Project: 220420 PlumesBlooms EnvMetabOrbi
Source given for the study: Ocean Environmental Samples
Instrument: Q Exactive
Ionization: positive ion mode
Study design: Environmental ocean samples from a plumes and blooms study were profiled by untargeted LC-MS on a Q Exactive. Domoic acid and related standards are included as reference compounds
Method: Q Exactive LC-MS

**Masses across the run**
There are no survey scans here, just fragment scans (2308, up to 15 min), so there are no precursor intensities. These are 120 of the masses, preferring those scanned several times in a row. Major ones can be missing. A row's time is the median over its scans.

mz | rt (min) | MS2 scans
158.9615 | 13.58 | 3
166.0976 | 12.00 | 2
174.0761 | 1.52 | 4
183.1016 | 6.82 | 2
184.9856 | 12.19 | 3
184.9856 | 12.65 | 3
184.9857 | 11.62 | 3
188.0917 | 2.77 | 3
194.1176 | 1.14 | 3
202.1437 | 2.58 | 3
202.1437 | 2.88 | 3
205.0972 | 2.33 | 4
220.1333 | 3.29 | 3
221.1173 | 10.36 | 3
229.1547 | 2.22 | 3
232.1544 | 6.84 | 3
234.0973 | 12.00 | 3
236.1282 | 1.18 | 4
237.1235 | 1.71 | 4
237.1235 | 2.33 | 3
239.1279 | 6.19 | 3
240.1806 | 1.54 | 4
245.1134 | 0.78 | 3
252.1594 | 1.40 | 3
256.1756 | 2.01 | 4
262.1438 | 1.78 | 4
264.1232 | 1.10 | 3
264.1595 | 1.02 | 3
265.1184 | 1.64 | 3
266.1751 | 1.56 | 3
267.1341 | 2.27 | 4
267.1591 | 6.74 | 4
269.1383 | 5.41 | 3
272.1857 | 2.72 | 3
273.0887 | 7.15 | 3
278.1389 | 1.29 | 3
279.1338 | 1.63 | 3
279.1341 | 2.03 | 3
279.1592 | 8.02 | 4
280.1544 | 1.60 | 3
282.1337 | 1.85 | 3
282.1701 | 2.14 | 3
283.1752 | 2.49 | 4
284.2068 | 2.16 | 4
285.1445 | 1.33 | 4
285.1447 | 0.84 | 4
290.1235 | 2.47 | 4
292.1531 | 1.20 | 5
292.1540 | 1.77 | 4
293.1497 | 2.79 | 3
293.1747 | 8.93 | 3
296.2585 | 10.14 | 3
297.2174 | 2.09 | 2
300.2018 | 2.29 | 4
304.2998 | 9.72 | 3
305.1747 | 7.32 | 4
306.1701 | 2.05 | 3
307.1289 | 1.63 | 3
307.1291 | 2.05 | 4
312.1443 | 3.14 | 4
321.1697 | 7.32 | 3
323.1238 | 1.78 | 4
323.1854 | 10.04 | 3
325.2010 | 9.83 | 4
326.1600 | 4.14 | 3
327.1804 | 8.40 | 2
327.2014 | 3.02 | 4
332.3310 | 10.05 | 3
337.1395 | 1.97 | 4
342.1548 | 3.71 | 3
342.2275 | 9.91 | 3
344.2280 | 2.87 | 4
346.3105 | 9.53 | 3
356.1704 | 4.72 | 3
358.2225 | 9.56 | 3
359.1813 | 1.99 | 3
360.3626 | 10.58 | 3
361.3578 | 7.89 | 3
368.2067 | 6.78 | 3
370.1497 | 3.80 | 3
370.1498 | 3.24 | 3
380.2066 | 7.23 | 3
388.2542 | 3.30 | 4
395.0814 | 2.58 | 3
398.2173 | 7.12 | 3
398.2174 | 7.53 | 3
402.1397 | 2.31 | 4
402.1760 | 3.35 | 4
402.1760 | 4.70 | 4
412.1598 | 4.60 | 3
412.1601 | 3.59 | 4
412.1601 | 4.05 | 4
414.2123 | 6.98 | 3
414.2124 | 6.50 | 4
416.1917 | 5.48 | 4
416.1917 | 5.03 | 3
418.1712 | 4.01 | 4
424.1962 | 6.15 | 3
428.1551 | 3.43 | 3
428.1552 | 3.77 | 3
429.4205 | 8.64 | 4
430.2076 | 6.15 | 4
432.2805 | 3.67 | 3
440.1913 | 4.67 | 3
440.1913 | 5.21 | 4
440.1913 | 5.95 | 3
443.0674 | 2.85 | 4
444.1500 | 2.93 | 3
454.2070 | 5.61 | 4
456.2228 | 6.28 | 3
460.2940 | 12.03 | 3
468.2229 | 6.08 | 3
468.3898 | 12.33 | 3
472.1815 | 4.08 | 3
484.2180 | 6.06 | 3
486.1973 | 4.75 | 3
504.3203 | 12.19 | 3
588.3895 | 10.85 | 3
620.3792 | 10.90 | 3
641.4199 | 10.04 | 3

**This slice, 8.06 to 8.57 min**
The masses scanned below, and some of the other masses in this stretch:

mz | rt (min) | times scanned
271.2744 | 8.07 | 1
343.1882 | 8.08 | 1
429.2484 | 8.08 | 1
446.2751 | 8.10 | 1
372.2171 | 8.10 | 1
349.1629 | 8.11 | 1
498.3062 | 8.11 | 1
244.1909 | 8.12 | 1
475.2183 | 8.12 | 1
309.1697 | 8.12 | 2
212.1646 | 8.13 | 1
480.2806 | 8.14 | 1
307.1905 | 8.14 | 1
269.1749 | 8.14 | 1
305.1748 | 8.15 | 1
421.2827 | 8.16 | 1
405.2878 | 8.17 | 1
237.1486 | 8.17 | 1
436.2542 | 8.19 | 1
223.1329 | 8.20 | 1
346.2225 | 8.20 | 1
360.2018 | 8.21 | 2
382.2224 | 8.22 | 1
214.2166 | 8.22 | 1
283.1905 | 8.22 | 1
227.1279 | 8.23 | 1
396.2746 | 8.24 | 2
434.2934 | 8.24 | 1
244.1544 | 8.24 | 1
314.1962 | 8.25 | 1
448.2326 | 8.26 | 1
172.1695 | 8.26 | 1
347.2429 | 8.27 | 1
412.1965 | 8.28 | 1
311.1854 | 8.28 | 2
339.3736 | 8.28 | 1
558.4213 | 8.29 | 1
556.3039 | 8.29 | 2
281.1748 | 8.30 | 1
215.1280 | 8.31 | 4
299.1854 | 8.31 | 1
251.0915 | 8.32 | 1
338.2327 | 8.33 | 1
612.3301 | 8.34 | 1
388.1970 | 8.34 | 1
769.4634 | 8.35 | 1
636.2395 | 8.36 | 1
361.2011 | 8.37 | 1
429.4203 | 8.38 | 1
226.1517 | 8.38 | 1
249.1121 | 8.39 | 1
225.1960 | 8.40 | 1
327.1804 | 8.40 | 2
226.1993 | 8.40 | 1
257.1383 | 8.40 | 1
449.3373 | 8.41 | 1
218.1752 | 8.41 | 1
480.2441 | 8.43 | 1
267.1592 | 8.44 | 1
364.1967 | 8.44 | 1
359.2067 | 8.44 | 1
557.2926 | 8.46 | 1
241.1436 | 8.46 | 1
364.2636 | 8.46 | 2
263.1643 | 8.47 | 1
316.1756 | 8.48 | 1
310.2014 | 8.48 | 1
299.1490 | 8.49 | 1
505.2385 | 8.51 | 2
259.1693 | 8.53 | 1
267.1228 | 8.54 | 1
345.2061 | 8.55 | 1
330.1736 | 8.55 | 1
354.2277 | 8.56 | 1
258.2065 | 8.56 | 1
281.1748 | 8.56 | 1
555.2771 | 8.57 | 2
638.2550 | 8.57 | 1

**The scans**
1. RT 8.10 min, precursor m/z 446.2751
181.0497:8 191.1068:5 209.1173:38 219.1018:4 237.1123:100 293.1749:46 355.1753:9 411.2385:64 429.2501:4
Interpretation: Likely formula C22H36O8 ([M+NH4]+, ion C22H40NO8+).
Peaks:
- 411.2385 C22H35O7+ (H2O + NH3 lost)
- 237.1123 C13H17O4+
- 219.1018 C13H15O3+
- 209.1173 C12H17O3+
- 191.1068 C12H15O2+
- 181.0497 C9H9O4+

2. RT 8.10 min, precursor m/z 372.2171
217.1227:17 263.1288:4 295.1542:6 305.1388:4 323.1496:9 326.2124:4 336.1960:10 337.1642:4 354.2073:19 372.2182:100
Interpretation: Composition C22H30NO4+; not identified further.
Peaks:
- 372.2182 C22H30NO4+ precursor
- 354.2073 C22H28NO3+ (H2O lost)
- 336.1960 C22H26NO2+ (2 H2O lost)
- 326.2124 C21H28NO2+ (CH2O2 lost)
- 263.1288 C15H19O4+
- 217.1227 C14H17O2+

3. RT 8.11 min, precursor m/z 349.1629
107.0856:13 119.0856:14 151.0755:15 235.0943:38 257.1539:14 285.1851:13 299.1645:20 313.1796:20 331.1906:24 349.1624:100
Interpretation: Likely formula C17H26O6 ([M+Na]+, ion C17H26NaO6+).
Peaks:
- 349.1624 C17H26NaO6+ precursor
- 257.1539 C17H21O2+
- 235.0943 C11H16NaO4+
- 151.0755 C9H11O2+
- 119.0856 C9H11+
- 107.0856 C8H11+

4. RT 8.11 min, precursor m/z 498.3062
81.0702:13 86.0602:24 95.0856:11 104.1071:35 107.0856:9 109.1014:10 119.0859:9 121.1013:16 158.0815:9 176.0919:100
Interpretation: Best ion formula, uncertain: C26H44NO8+.
Peaks:
- 176.0919 C7H14NO4+
- 158.0815 C7H12NO3+
- 121.1013 C9H13+
- 119.0859 C9H11+
- 109.1014 C8H13+
- 107.0856 C8H11+
- 95.0856 C7H11+
- 81.0702 C6H9+

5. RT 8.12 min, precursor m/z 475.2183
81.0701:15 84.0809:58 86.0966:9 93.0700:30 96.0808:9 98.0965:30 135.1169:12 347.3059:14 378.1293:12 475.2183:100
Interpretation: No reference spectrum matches. Formula: undetermined. By mass alone: 135.1169 C10H15+, 98.0965 C6H12N+, 96.0808 C6H10N+, 93.0700 C7H9+, 86.0966 C5H12N+, 84.0809 C5H10N+, 81.0701 C6H9+.

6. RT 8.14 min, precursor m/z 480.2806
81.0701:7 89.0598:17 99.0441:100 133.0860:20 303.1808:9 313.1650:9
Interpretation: Likely formula C22H38O10 ([M+NH4]+, ion C22H42NO10+).
Peaks:
- 303.1808 C15H27O6+
- 133.0860 C6H13O3+
- 99.0441 C5H7O2+
- 89.0598 C4H9O2+
- 81.0701 C6H9+

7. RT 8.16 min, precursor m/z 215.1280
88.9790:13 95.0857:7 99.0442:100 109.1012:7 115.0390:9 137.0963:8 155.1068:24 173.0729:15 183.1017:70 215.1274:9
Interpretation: Likely formula C11H18O4 ([M+H]+, ion C11H19O4+).
Peaks:
- 215.1274 C11H19O4+ precursor
- 183.1017 C10H15O3+ (CH4O lost)
- 155.1068 C9H15O2+ (C2H4O2 lost)
- 137.0963 C9H13O+ (C2H6O3 lost)
- 115.0390 C5H7O3+
- 109.1012 C8H13+
- 99.0442 C5H7O2+
- 95.0857 C7H11+
Structure candidates for C11H18O4 [M+H]+, most likely first:
- 0.18 methyl 4,6-dioxodecanoate, CCCCC(=O)CC(=O)CCC(=O)OC
- 0.03 methyl 6,9-dioxodecanoate, COC(=O)CCCCC(=O)CCC(C)=O
- 0.79 something else

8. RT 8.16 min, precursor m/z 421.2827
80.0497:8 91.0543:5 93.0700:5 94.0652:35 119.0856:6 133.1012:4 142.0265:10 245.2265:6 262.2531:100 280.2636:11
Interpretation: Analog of Sphingosyl PE (d18:1) (CCCCCCCCCCCCCC=CC(O)C(N)COP(=O)([O-])OCC[NH3+]); mass difference -2.0157, -H2. 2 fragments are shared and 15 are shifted. Likely C20H41N2O5P, observed as [M+H]+. The formula is firmer than the structure.
Peaks:
- 280.2636 C18H34NO+
- 262.2531 C18H32N+
- 245.2265 C18H29+
- 142.0265 C2H9NO4P+
- 133.1012 C10H13+
- 119.0856 C9H11+
- 94.0652 C6H8N+
- 93.0700 C7H9+
- 91.0543 C7H7+
- 80.0497 C5H6N+

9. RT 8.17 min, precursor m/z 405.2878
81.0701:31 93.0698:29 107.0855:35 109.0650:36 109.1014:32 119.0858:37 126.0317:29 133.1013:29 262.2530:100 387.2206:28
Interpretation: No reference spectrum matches. Formula: undetermined. By mass alone: 133.1013 C10H13+, 119.0858 C9H11+, 109.1014 C8H13+, 109.0650 C7H9O+, 107.0855 C8H11+, 93.0698 C7H9+, 81.0701 C6H9+.

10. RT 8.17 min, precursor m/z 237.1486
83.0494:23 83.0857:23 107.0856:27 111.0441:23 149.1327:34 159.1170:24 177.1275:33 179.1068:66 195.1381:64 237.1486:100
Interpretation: Likely formula C14H20O3 ([M+H]+, ion C14H21O3+).
Peaks:
- 237.1486 C14H21O3+ precursor
- 195.1381 C12H19O2+ (C2H2O lost)
- 179.1068 C11H15O2+ (C3H6O lost)
- 177.1275 C12H17O+ (C2H4O2 lost)
- 159.1170 C12H15+ (C2H6O3 lost)
- 149.1327 C11H17+ (C3H4O3 lost)
- 111.0441 C6H7O2+
- 107.0856 C8H11+
- 83.0857 C6H11+
- 83.0494 C5H7O+

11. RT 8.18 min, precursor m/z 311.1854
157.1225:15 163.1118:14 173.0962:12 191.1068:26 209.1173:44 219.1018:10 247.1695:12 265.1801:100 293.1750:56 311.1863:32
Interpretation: Composition C17H27O5+; not identified further.
Peaks:
- 311.1863 C17H27O5+ precursor
- 293.1750 C17H25O4+ (H2O lost)
- 265.1801 C16H25O3+ (CH2O2 lost)
- 247.1695 C16H23O2+ (CH2O2 + H2O lost)
- 209.1173 C12H17O3+
- 191.1068 C12H15O2+
- 163.1118 C11H15O+
- 157.1225 C9H17O2+

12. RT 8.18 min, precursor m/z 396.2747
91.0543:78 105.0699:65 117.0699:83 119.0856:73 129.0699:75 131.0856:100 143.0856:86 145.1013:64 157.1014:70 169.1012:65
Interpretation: Composition C22H38NO5+; not identified further.
Peaks:
- 169.1012 C13H13+
- 157.1014 C12H13+
- 145.1013 C11H13+
- 143.0856 C11H11+
- 131.0856 C10H11+
- 129.0699 C10H9+
- 119.0856 C9H11+
- 117.0699 C9H9+
- 105.0699 C8H9+
- 91.0543 C7H7+

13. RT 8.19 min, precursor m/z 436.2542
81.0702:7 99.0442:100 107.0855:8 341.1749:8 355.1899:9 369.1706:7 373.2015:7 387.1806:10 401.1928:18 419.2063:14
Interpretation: [M+NH4]+ of C20H34O9; probably (AA-BD)2 linear, O=C(O)CCCCC(=O)OCCCCOC(=O)CCCCC(=O)OCCCCO or a near isomer. This scan alone may not settle the call.
Peaks:
- 107.0855 C8H11+
- 99.0442 C5H7O2+
- 81.0702 C6H9+

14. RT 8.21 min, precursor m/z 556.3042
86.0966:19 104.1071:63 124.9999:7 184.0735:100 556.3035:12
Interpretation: Likely formula C28H46NO8P ([M+H]+, ion C28H47NO8P+).
Peaks:
- 556.3035 C28H47NO8P+ precursor
- 184.0735 C5H15NO4P+
- 124.9999 C2H6O4P+
- 104.1071 C5H14NO+
- 86.0966 C5H12N+

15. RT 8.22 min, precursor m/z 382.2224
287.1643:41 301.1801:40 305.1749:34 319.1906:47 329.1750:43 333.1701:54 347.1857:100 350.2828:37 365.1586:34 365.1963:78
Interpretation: Likely formula C20H28O6 ([M+NH4]+, ion C20H32NO6+).
Peaks:
- 365.1963 C20H29O6+ (NH3 lost)
- 347.1857 C20H27O5+ (H2O + NH3 lost)
- 333.1701 C19H25O5+
- 329.1750 C20H25O4+ (2 H2O + NH3 lost)
- 319.1906 C19H27O4+ (CH5NO2 lost)
- 305.1749 C18H25O4+ (C2H7NO2 lost)
- 301.1801 C19H25O3+
- 287.1643 C18H23O3+

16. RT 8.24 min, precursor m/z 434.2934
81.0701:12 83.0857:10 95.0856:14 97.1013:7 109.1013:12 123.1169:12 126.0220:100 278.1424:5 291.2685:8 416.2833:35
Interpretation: A weak lead: FA 20:1;O amide of taurine, C22H43NO5S, [M+H]+.
Peaks:
- 416.2833 C22H42NO4S+ (H2O lost)
- 291.2685 C20H35O+
- 278.1424 C12H24NO4S+
- 126.0220 C2H8NO3S+
- 123.1169 C9H15+
- 109.1013 C8H13+
- 97.1013 C7H13+
- 95.0856 C7H11+
- 83.0857 C6H11+
- 81.0701 C6H9+

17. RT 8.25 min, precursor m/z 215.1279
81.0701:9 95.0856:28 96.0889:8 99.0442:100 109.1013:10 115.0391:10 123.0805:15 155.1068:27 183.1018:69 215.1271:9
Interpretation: Composition C11H19O4+; not identified further.
Peaks:
- 215.1271 C11H19O4+ precursor
- 183.1018 C10H15O3+ (CH4O lost)
- 155.1068 C9H15O2+ (C2H4O2 lost)
- 123.0805 C8H11O+ (C3H8O3 lost)
- 115.0391 C5H7O3+
- 109.1013 C8H13+
- 99.0442 C5H7O2+
- 95.0856 C7H11+
- 81.0701 C6H9+

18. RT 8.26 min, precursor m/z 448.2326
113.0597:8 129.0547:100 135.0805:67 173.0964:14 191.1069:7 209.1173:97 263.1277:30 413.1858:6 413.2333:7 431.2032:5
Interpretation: Likely formula C24H30O7 ([M+NH4]+, ion C24H34NO7+).
Peaks:
- 263.1277 C15H19O4+
- 209.1173 C12H17O3+
- 191.1069 C12H15O2+
- 173.0964 C12H13O+
- 135.0805 C9H11O+
- 129.0547 C6H9O3+
- 113.0597 C6H9O2+
Structure candidates for C24H30O7 [M+NH4]+, most likely first:
- 0.16 C=CC(=O)OCC(O)COc1ccc(C(C)(C)c2ccc(OCC(O)CO)cc2)cc1 (in silico)
- 0.84 something else

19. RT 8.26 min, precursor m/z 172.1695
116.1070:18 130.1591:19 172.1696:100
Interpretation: Likely formula C10H21NO ([M+H]+, ion C10H22NO+). Class: Carboxylic acids and derivatives.
Peaks:
- 172.1696 C10H22NO+ precursor
- 130.1591 C8H20N+ (C2H2O lost)
- 116.1070 C6H14NO+ (C4H8 lost)
Structure candidates for C10H21NO [M+H]+, most likely first:
- 0.39 N,N-Dibutylacetamide, CCCCN(CCCC)C(C)=O
- 0.61 something else

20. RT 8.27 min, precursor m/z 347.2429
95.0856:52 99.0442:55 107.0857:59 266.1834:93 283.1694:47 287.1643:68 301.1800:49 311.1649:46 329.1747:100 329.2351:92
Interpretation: Best ion formula, uncertain: C18H35O6+.
Peaks:
- 107.0857 C8H11+
- 99.0442 C5H7O2+
- 95.0856 C7H11+

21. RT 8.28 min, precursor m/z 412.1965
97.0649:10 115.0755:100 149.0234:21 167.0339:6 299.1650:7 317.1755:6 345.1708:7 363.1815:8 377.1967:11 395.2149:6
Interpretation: Likely formula C20H26O8 ([M+NH4]+, ion C20H30NO8+).
Peaks:
- 317.1755 C19H25O4+ (CH5NO4 lost)
- 299.1650 C19H23O3+
- 167.0339 C8H7O4+
- 149.0234 C8H5O3+
- 115.0755 C6H11O2+
- 97.0649 C6H9O+

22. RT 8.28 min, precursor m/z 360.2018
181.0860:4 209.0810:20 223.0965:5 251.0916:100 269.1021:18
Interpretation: Best ion formula, uncertain: C17H30NO7+. This scan alone may not settle the call. Some main peaks are unassigned, so the spectrum may be mixed.

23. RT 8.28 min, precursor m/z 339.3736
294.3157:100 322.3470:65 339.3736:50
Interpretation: Likely formula C22H46N2 ([M+H]+, ion C22H47N2+).
Peaks:
- 339.3736 C22H47N2+ precursor
- 322.3470 C22H44N+ (NH3 lost)
- 294.3157 C20H40N+ (C2H7N lost)
Structure candidates for C22H46N2 [M+H]+, most likely first:
- 0.13 CCCCCCCCC=CCCCCCCCCCNCCCN (in silico)
- 0.87 something else

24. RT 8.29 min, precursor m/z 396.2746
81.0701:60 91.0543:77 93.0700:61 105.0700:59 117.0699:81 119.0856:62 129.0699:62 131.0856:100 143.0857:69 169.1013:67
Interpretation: Composition C22H38NO5+; not identified further.
Peaks:
- 169.1013 C13H13+
- 143.0857 C11H11+
- 131.0856 C10H11+
- 129.0699 C10H9+
- 119.0856 C9H11+
- 117.0699 C9H9+
- 105.0700 C8H9+
- 93.0700 C7H9+
- 91.0543 C7H7+
- 81.0701 C6H9+

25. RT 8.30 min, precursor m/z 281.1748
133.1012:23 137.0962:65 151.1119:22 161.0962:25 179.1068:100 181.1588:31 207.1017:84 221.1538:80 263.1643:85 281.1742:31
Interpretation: Likely formula C16H24O4 ([M+H]+, ion C16H25O4+).
Peaks:
- 281.1742 C16H25O4+ precursor
- 263.1643 C16H23O3+ (H2O lost)
- 221.1538 C14H21O2+ (C2H4O2 lost)
- 207.1017 C12H15O3+ (C4H10O lost)
- 181.1588 C12H21O+
- 179.1068 C11H15O2+
- 161.0962 C11H13O+
- 151.1119 C10H15O+
- 137.0962 C9H13O+
- 133.1012 C10H13+

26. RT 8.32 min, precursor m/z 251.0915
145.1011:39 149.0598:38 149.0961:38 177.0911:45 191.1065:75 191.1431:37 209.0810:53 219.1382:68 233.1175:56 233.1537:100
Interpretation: Best ion formula, uncertain: C13H15O5+.
Peaks:
- 209.0810 C11H13O4+ (C2H2O lost)
- 177.0911 C11H13O2+ (C2H2O3 lost)
- 149.0961 C10H13O+
- 149.0598 C9H9O2+
- 145.1011 C11H13+

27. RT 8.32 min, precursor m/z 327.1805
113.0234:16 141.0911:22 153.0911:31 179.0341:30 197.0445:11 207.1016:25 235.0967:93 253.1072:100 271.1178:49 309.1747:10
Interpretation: Likely formula C17H26O6 ([M+H]+, ion C17H27O6+).
Peaks:
- 271.1178 C13H19O6+ (C4H8 lost)
- 253.1072 C13H17O5+ (C4H10O lost)
- 207.1016 C12H15O3+
- 197.0445 C9H9O5+
- 179.0341 C9H7O4+
- 153.0911 C9H13O2+
- 141.0911 C8H13O2+
- 113.0234 C5H5O3+

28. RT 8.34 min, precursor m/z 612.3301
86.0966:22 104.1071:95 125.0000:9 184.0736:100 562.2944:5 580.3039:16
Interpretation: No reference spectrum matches. Formula candidates: C31H51NO9P+, score 0.85. If right, neutral C31H50NO9P, [M+H]+. Assuming C31H51NO9P+: fragments: 580.3039 C30H47NO8P+, 562.2944 C30H45NO7P+, 184.0736 C5H15NO4P+, 125.0000 C2H6O4P+, 104.1071 C5H14NO+, 86.0966 C5H12N+. Losses from the precursor: CH4O to 580.3039.

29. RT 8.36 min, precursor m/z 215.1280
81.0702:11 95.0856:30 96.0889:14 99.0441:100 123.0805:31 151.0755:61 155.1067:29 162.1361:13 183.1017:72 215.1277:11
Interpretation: Likely formula C11H18O4 ([M+H]+, ion C11H19O4+).
Peaks:
- 215.1277 C11H19O4+ precursor
- 183.1017 C10H15O3+ (CH4O lost)
- 155.1067 C9H15O2+ (C2H4O2 lost)
- 151.0755 C9H11O2+
- 123.0805 C8H11O+ (C3H8O3 lost)
- 99.0441 C5H7O2+
- 95.0856 C7H11+
- 81.0702 C6H9+
Structure candidates for C11H18O4 [M+H]+, most likely first:
- 0.18 methyl 4,6-dioxodecanoate, CCCCC(=O)CC(=O)CCC(=O)OC
- 0.03 methyl 6,9-dioxodecanoate, COC(=O)CCCCC(=O)CCC(C)=O
- 0.79 something else

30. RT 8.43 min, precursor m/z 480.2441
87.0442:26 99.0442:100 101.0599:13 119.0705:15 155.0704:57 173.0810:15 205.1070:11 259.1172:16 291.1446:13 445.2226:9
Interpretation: Likely formula C21H34O11 ([M+NH4]+, ion C21H38NO11+).
Peaks:
- 291.1446 C13H23O7+
- 259.1172 C12H19O6+
- 205.1070 C9H17O5+
- 173.0810 C8H13O4+
- 155.0704 C8H11O3+
- 119.0705 C5H11O3+
- 101.0599 C5H9O2+
- 99.0442 C5H7O2+
- 87.0442 C4H7O2+

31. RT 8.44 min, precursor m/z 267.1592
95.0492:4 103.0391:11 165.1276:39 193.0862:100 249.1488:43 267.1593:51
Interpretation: Composition C15H23O4+; not identified further.
Peaks:
- 267.1593 C15H23O4+ precursor
- 249.1488 C15H21O3+ (H2O lost)
- 193.0862 C11H13O3+ (C4H10O lost)
- 165.1276 C11H17O+
- 103.0391 C4H7O3+
- 95.0492 C6H7O+

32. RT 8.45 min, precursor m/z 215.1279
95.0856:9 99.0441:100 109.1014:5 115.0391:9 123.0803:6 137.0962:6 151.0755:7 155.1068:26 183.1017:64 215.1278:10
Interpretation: Composition C11H19O4+; not identified further.
Peaks:
- 215.1278 C11H19O4+ precursor
- 183.1017 C10H15O3+ (CH4O lost)
- 155.1068 C9H15O2+ (C2H4O2 lost)
- 151.0755 C9H11O2+
- 137.0962 C9H13O+ (C2H6O3 lost)
- 123.0803 C8H11O+ (C3H8O3 lost)
- 115.0391 C5H7O3+
- 109.1014 C8H13+
- 99.0441 C5H7O2+
- 95.0856 C7H11+

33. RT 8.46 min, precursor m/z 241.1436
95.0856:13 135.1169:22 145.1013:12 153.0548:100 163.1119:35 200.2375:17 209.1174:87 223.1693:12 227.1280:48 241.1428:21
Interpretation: Likely formula C13H20O4 ([M+H]+, ion C13H21O4+).
Peaks:
- 241.1428 C13H21O4+ precursor
- 227.1280 C12H19O4+ (CH2 lost)
- 209.1174 C12H17O3+ (CH4O lost)
- 163.1119 C11H15O+ (C2H6O3 lost)
- 153.0548 C8H9O3+ (C5H12O lost)
- 145.1013 C11H13+
- 135.1169 C10H15+
- 95.0856 C7H11+

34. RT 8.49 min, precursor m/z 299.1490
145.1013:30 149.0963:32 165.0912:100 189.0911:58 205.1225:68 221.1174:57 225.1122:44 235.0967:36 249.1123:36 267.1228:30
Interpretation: Composition C15H23O6+; not identified further.
Peaks:
- 267.1228 C14H19O5+ (CH4O lost)
- 249.1123 C14H17O4+
- 235.0967 C13H15O4+
- 225.1122 C12H17O4+ (C3H6O2 lost)
- 221.1174 C13H17O3+ (C2H6O3 lost)
- 205.1225 C13H17O2+ (C2H6O4 lost)
- 189.0911 C12H13O2+
- 165.0912 C10H13O2+
- 149.0963 C10H13O+
- 145.1013 C11H13+

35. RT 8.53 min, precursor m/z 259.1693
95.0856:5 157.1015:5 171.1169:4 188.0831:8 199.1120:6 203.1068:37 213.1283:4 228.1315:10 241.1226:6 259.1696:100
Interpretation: Composition C17H23O2+; not identified further.
Peaks:
- 259.1696 C17H23O2+ precursor
- 213.1283 C15H17O+ (C2H6O lost)
- 203.1068 C13H15O2+ (C4H8 lost)
- 199.1120 C14H15O+ (C3H8O lost)
- 188.0831 C12H12O2+•
- 171.1169 C13H15+ (C4H8O2 lost)
- 157.1015 C12H13+
- 95.0856 C7H11+

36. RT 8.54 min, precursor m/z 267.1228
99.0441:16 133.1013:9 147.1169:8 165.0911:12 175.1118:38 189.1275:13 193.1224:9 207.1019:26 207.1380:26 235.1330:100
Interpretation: Composition C14H19O5+; not identified further.
Peaks:
- 207.1019 C12H15O3+ (C2H4O2 lost)
- 193.1224 C12H17O2+ (C2H2O3 lost)
- 189.1275 C13H17O+ (CH2O4 lost)
- 175.1118 C12H15O+ (C2H4O4 lost)
- 165.0911 C10H13O2+
- 147.1169 C11H15+
- 133.1013 C10H13+
- 99.0441 C5H7O2+

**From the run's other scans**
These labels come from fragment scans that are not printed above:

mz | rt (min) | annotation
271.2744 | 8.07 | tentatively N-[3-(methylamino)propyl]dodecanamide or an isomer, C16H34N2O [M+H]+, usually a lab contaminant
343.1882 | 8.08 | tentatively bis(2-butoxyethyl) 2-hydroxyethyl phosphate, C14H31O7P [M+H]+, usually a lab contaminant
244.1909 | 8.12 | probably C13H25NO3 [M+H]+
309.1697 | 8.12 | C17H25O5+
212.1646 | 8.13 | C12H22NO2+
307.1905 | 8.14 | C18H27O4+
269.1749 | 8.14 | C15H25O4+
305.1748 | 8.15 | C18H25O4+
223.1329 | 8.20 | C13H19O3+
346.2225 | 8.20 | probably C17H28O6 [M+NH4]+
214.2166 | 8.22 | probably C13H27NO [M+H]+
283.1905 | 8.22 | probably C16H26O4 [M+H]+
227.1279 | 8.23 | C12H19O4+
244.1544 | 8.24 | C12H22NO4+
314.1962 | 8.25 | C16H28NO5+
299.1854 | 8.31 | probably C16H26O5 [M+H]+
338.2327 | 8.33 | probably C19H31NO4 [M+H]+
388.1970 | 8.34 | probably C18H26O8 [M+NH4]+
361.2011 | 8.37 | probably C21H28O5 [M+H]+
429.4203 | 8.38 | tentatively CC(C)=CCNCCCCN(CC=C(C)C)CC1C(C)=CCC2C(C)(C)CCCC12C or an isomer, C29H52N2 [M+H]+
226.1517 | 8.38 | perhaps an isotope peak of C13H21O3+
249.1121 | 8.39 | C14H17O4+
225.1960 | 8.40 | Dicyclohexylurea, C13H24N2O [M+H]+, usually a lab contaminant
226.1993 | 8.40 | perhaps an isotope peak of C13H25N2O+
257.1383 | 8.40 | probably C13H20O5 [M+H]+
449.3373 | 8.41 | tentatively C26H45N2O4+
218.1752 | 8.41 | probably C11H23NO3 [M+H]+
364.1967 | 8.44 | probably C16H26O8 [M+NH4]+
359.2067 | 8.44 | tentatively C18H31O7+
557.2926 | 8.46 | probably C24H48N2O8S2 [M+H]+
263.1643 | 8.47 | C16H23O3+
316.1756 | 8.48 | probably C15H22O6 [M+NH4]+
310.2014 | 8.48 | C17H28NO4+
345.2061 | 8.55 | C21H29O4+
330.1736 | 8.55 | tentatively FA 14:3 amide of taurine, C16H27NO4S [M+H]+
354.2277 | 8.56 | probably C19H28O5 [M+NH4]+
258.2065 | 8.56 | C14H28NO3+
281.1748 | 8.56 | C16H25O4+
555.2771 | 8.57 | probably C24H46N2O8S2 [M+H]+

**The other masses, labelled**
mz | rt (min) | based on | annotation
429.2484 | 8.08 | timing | probably [M+H]+ of the molecule that gives 446.2751 (C22H36O8)
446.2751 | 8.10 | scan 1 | probably C22H36O8 [M+NH4]+
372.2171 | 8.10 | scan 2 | C22H30NO4+
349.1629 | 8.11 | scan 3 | probably C17H26O6 [M+Na]+
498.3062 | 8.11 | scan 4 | tentatively C26H44NO8+
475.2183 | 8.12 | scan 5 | unknown
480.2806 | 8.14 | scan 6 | probably C22H38O10 [M+NH4]+
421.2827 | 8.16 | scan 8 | probably C20H41N2O5P [M+H]+
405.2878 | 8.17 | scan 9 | unknown
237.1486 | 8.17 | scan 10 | probably C14H20O3 [M+H]+
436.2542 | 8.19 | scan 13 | likely (AA-BD)2 linear or an isomer, C20H34O9 [M+NH4]+, usually a lab contaminant
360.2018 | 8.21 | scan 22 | tentatively C17H30NO7+ (the spectrum may be mixed)
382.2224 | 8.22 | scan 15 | probably C20H28O6 [M+NH4]+
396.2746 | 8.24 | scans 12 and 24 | C22H38NO5+
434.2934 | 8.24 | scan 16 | tentatively FA 20:1;O amide of taurine, C22H43NO5S [M+H]+
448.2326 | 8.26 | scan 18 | probably C24H30O7 [M+NH4]+
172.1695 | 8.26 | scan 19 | probably C10H21NO [M+H]+
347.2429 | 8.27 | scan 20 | tentatively C18H35O6+
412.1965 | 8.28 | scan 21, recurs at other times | probably C20H26O8 [M+NH4]+ (perhaps background, or a peak's tail)
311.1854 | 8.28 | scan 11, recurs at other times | C17H27O5+ (perhaps background, or a peak's tail)
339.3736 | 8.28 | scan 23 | probably C22H46N2 [M+H]+
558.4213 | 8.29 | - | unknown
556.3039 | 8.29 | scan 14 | probably C28H46NO8P [M+H]+
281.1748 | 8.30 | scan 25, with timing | probably [M+H-H2O]+ of the molecule that gives 299.1854 (C16H26O5)
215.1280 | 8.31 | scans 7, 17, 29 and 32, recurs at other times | probably C11H18O4 [M+H]+ (perhaps background, or a peak's tail)
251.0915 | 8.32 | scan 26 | tentatively C13H15O5+
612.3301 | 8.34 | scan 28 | unknown
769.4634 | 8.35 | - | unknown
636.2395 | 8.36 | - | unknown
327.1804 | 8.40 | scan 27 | probably C17H26O6 [M+H]+
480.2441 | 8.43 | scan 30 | probably C21H34O11 [M+NH4]+
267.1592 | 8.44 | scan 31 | C15H23O4+
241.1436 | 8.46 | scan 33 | probably C13H20O4 [M+H]+
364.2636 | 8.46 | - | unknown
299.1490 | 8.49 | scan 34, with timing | probably [M+H]+ of the molecule that gives 316.1756 (C15H22O6)
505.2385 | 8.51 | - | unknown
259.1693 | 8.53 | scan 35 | C17H23O2+
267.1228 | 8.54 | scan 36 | C14H19O5+
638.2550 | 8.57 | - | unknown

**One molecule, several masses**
- At 8.10 min, 2 masses probably come from one molecule, C22H36O8: 446.2751 [M+NH4]+ and 429.2484 [M+H]+.
- At 8.31 min, 2 masses probably come from one molecule, C16H26O5: 299.1854 [M+H]+ and 281.1748 [M+H-H2O]+.
- At 8.48 min, 2 masses probably come from one molecule, C15H22O6: 316.1756 [M+NH4]+ and 299.1490 [M+H]+.